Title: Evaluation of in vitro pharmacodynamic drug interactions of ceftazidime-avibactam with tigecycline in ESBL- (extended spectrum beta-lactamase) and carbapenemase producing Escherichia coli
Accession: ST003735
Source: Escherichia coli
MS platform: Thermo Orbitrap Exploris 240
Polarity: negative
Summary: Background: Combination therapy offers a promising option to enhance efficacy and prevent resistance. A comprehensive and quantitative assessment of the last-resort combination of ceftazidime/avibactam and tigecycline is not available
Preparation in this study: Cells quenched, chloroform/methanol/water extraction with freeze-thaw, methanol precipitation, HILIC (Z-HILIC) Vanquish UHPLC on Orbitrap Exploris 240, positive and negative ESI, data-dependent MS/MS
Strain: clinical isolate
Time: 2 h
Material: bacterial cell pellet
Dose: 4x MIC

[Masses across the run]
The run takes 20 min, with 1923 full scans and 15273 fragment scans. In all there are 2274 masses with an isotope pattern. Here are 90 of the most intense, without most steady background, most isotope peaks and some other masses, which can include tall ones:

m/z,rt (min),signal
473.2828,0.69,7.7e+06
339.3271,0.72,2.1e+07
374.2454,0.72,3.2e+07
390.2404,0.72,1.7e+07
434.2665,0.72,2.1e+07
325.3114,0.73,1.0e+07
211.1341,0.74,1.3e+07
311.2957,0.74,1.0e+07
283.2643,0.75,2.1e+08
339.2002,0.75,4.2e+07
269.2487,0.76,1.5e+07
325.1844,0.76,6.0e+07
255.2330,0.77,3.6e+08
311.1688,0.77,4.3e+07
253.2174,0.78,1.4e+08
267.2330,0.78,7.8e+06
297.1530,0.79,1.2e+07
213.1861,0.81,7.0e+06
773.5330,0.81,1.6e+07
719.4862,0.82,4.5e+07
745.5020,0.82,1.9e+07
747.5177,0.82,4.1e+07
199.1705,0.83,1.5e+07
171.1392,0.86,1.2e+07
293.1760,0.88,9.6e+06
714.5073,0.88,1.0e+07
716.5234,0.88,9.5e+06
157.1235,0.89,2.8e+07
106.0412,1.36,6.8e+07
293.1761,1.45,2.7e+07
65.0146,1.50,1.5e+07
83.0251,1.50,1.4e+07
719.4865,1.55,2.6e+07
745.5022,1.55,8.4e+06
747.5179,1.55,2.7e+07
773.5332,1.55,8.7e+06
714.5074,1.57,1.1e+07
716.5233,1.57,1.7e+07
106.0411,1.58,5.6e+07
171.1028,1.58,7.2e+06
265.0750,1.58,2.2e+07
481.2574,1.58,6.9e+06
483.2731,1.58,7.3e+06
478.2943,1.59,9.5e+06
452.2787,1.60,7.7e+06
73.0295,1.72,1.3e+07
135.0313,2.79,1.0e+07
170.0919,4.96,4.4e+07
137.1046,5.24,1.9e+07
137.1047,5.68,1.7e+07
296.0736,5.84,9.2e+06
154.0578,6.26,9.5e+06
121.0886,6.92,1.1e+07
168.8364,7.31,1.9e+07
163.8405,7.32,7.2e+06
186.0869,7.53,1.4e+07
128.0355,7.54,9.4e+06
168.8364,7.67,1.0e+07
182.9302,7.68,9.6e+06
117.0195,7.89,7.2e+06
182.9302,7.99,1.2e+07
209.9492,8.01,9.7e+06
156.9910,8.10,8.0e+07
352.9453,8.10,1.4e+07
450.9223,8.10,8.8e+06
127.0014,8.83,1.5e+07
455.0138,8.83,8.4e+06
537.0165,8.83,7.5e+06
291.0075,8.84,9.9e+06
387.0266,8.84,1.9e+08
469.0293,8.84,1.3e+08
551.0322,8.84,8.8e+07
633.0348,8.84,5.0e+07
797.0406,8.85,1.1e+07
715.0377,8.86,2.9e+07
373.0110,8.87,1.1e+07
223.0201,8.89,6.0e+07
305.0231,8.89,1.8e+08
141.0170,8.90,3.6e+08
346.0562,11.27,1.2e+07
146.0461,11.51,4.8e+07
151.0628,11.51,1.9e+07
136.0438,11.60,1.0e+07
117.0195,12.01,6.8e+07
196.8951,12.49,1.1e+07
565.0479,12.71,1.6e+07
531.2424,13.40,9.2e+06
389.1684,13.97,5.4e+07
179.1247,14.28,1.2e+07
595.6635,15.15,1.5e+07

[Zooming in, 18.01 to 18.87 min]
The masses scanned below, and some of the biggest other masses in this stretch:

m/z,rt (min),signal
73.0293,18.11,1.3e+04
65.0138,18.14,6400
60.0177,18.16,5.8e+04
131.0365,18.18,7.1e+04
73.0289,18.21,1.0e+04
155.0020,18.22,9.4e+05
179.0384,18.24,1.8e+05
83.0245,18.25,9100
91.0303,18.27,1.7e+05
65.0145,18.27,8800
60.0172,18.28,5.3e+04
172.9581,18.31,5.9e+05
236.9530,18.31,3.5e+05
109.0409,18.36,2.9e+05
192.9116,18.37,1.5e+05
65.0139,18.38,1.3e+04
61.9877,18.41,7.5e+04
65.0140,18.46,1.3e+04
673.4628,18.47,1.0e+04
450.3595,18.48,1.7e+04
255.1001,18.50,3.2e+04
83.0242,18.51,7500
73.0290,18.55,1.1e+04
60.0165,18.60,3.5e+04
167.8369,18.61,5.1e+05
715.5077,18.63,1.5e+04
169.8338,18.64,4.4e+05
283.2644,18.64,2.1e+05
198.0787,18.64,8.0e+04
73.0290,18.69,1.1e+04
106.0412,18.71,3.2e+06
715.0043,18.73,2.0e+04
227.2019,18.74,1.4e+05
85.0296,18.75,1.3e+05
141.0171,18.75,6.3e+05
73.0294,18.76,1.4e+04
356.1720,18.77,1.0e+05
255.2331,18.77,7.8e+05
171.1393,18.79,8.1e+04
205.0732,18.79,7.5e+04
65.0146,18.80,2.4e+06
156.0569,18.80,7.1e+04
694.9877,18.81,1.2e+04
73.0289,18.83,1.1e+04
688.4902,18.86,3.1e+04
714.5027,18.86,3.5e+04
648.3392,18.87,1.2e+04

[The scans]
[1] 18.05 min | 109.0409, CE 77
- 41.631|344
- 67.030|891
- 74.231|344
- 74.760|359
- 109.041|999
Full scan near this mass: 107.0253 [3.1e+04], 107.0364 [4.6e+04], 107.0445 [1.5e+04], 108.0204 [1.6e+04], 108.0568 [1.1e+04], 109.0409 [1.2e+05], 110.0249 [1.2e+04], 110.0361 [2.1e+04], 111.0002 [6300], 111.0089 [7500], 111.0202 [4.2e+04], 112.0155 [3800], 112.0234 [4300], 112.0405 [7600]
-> Ion formula C5H5N2O-; adduct and structure open. This scan alone may not settle the call.

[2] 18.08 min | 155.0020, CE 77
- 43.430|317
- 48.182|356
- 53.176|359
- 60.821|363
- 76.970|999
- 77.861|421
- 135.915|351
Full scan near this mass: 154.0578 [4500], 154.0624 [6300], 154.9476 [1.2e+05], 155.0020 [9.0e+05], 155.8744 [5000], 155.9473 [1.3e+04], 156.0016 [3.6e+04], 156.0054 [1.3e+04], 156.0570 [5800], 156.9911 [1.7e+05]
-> Tentative composition C3H7O5S-. This scan alone may not settle the call.

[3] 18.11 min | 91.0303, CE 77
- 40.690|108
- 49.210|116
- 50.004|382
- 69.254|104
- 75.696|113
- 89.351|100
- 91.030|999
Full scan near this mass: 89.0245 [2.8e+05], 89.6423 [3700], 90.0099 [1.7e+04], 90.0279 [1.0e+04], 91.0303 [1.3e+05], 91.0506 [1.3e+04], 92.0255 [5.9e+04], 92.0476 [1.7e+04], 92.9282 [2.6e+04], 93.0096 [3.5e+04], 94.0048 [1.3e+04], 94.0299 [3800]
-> Ion formula C5H3N2-; adduct and structure open. This scan alone may not settle the call.

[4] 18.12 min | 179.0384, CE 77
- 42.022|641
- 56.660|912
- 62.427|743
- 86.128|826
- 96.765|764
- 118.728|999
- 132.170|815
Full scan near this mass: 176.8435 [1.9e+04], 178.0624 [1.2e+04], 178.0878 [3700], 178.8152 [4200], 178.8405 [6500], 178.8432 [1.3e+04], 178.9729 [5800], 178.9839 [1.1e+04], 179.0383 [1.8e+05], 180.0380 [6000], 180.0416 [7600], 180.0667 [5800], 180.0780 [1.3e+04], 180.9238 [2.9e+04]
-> Tentative composition C6H11O4S-. This scan alone may not settle the call. Some main peaks are unassigned, so the spectrum may be mixed.

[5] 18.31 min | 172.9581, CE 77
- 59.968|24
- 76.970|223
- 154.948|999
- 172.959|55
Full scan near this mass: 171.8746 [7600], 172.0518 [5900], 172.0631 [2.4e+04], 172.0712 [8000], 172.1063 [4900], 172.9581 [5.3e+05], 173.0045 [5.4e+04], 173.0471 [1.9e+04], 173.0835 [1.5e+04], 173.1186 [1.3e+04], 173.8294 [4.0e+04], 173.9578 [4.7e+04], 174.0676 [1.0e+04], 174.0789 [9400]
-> Tentative composition C2H5O5S2-. This scan alone may not settle the call.
Peak assignments:
  172.959 C2H5O5S2- (precursor)
  154.948 C2H3O4S2- (H2O lost)
  76.970 CHO2S- (CH4O3S lost)

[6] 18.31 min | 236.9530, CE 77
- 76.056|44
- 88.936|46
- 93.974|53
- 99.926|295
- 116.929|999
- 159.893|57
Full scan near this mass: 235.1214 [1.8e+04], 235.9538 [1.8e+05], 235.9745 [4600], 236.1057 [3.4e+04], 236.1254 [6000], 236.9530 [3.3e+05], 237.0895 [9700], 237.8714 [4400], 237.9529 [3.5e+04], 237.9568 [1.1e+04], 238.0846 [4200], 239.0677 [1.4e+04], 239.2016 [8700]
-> Reads as inorganic or metal-containing ion. This scan alone may not settle the call.

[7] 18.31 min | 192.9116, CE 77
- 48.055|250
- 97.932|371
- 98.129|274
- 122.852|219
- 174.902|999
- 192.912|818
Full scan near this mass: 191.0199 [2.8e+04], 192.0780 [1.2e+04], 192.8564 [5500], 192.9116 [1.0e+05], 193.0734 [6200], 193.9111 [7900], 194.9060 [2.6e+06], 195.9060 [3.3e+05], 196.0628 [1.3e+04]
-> Reads as inorganic or metal-containing ion.

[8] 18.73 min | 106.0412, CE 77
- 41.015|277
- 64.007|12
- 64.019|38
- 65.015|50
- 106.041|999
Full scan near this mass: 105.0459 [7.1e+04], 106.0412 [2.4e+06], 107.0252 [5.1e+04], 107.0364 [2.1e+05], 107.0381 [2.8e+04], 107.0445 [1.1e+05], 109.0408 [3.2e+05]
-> Likely formula C5H5N3 ([M-H]-, ion C5H4N3-).
Peak assignments:
  106.041 C5H4N3- (precursor)
  65.015 C3HN2- (C2H3N lost)
  64.019 C4H2N- (CH2N2 lost)
Structure candidates for C5H5N3 [M-H]-, most likely first:
  0.10 5-ethynyl-1H-imidazol-2-amine, C#Cc1cnc(N)[nH]1
  0.04 CC(CC#N)=NC#N (in silico)
  0.86 none of these

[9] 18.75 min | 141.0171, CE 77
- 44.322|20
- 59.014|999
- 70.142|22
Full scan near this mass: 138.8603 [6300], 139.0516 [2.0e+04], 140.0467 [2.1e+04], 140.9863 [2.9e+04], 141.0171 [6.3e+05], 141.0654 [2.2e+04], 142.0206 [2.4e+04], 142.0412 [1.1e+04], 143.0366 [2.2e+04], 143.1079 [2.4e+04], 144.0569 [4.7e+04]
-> Tentative composition C4H6NaO4-. Another ion of the same compound would help confirm this.
Peak assignments:
  59.014 C2H3O2- (C2H3NaO2 lost)

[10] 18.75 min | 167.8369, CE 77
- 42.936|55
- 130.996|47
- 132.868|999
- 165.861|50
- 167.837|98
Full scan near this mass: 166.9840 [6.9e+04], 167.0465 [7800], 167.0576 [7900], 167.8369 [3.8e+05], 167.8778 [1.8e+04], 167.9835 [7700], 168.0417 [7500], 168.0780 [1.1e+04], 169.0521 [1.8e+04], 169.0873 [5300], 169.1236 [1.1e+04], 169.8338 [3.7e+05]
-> Reads as inorganic or metal-containing ion.

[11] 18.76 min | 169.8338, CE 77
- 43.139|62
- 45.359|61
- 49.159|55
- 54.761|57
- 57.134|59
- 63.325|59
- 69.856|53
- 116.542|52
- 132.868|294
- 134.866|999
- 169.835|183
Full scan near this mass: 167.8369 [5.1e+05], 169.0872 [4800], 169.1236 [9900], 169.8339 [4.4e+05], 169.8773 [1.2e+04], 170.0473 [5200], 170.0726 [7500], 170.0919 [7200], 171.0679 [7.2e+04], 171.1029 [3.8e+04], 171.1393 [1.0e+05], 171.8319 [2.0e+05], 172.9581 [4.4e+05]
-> Reads as inorganic or metal-containing ion. This scan alone may not settle the call.

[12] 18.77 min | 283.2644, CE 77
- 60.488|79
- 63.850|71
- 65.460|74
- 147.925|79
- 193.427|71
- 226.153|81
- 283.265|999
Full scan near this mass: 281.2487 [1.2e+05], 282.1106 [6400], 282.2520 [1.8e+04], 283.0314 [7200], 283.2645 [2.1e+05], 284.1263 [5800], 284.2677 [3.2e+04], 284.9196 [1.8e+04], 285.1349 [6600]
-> Tentative composition C18H35O2-. This scan alone may not settle the call.

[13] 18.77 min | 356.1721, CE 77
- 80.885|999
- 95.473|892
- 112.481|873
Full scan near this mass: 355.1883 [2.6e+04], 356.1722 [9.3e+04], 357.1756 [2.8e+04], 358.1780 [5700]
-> Tentative composition C17H26NO7-. This scan alone may not settle the call. Some main peaks are unassigned, so the spectrum may be mixed.

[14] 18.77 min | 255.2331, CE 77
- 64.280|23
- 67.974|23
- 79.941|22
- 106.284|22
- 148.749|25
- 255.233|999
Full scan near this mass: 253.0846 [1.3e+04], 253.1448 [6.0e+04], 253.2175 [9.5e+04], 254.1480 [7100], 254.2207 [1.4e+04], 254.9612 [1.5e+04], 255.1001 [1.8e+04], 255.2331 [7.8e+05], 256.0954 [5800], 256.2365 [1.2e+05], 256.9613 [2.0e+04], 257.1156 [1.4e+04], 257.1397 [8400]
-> Tentative composition C16H31O2-. This scan alone may not settle the call.

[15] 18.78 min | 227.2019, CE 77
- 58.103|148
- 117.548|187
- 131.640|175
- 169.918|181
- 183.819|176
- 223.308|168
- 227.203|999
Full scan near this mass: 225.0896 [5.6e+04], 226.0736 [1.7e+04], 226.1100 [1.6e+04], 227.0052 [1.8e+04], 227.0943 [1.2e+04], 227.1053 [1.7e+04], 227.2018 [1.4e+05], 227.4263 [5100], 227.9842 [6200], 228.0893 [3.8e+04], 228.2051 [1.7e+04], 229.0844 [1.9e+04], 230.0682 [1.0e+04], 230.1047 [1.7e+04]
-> Tentative composition C14H27O2-. This scan alone may not settle the call. Some main peaks are unassigned, so the spectrum may be mixed.

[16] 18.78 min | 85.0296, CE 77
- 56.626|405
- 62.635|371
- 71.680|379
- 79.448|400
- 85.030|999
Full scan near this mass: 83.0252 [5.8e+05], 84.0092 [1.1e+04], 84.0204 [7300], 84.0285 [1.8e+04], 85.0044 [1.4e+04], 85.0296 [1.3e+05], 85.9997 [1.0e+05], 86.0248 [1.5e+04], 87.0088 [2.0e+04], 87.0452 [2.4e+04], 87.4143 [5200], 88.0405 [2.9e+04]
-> Ion formula C4H5O2-; adduct and structure open. This scan alone may not settle the call. Some main peaks are unassigned, so the spectrum may be mixed.

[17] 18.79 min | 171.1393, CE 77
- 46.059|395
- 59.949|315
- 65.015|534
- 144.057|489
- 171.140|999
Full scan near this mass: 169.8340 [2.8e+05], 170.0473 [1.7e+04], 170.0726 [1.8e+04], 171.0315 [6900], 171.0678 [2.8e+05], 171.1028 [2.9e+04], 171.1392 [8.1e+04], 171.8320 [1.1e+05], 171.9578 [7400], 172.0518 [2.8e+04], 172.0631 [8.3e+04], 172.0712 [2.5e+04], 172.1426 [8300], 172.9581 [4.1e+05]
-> Ion formula C10H19O2-; adduct and structure open. The spectrum may be mixed.

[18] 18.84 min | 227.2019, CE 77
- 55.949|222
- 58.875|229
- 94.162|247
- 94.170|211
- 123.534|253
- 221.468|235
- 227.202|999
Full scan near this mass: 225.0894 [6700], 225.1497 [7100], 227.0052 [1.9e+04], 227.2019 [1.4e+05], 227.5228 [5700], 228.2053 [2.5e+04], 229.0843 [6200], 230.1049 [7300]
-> Ion formula C14H27O2-; adduct and structure open. This scan alone may not settle the call. Some main peaks are unassigned, so the spectrum may be mixed.

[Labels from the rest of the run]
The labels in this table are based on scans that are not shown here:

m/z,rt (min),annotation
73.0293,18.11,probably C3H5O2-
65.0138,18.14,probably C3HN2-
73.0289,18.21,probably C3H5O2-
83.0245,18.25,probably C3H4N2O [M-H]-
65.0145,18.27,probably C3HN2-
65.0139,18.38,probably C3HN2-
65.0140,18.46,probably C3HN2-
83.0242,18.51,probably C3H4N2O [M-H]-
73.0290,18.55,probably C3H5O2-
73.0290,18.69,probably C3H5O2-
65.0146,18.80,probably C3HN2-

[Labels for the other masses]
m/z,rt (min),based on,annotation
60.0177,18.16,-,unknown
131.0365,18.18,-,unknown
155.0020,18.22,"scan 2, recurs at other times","tentatively C3H7O5S- (perhaps background, or a peak's tail)"
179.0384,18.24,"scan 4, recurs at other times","tentatively C6H11O4S- (the spectrum may be mixed) (perhaps background, or a peak's tail)"
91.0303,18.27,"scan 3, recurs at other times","probably C5H3N2- (perhaps background, or a peak's tail)"
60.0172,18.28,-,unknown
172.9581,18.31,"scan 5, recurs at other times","tentatively C2H5O5S2- (perhaps background, or a peak's tail)"
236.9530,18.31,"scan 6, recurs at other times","probably an inorganic or metal-containing ion (perhaps background, or a peak's tail)"
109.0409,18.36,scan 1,probably C5H5N2O-
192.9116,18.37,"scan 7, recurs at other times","probably an inorganic or metal-containing ion (perhaps background, or a peak's tail)"
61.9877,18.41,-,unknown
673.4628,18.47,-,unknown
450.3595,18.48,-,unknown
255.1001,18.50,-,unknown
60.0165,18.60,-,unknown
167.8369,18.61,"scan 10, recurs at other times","probably an inorganic or metal-containing ion (perhaps background, or a peak's tail)"
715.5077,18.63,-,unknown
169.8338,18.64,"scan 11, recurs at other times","probably an inorganic or metal-containing ion (perhaps background, or a peak's tail)"
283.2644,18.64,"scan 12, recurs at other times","tentatively C18H35O2- (perhaps background, or a peak's tail)"
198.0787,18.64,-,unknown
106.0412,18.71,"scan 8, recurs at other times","probably C5H5N3 [M-H]- (perhaps background, or a peak's tail)"
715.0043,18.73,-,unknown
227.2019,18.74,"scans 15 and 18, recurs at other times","tentatively C14H27O2- (the spectrum may be mixed) (perhaps background, or a peak's tail)"
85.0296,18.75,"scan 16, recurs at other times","probably C4H5O2- (the spectrum may be mixed) (perhaps background, or a peak's tail)"
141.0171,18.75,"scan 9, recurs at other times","tentatively C4H6NaO4- (perhaps background, or a peak's tail)"
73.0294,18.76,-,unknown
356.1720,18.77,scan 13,tentatively C17H26NO7- (the spectrum may be mixed)
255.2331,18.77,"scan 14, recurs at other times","tentatively C16H31O2- (perhaps background, or a peak's tail)"
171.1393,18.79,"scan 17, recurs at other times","probably C10H19O2- (the spectrum may be mixed) (perhaps background, or a peak's tail)"
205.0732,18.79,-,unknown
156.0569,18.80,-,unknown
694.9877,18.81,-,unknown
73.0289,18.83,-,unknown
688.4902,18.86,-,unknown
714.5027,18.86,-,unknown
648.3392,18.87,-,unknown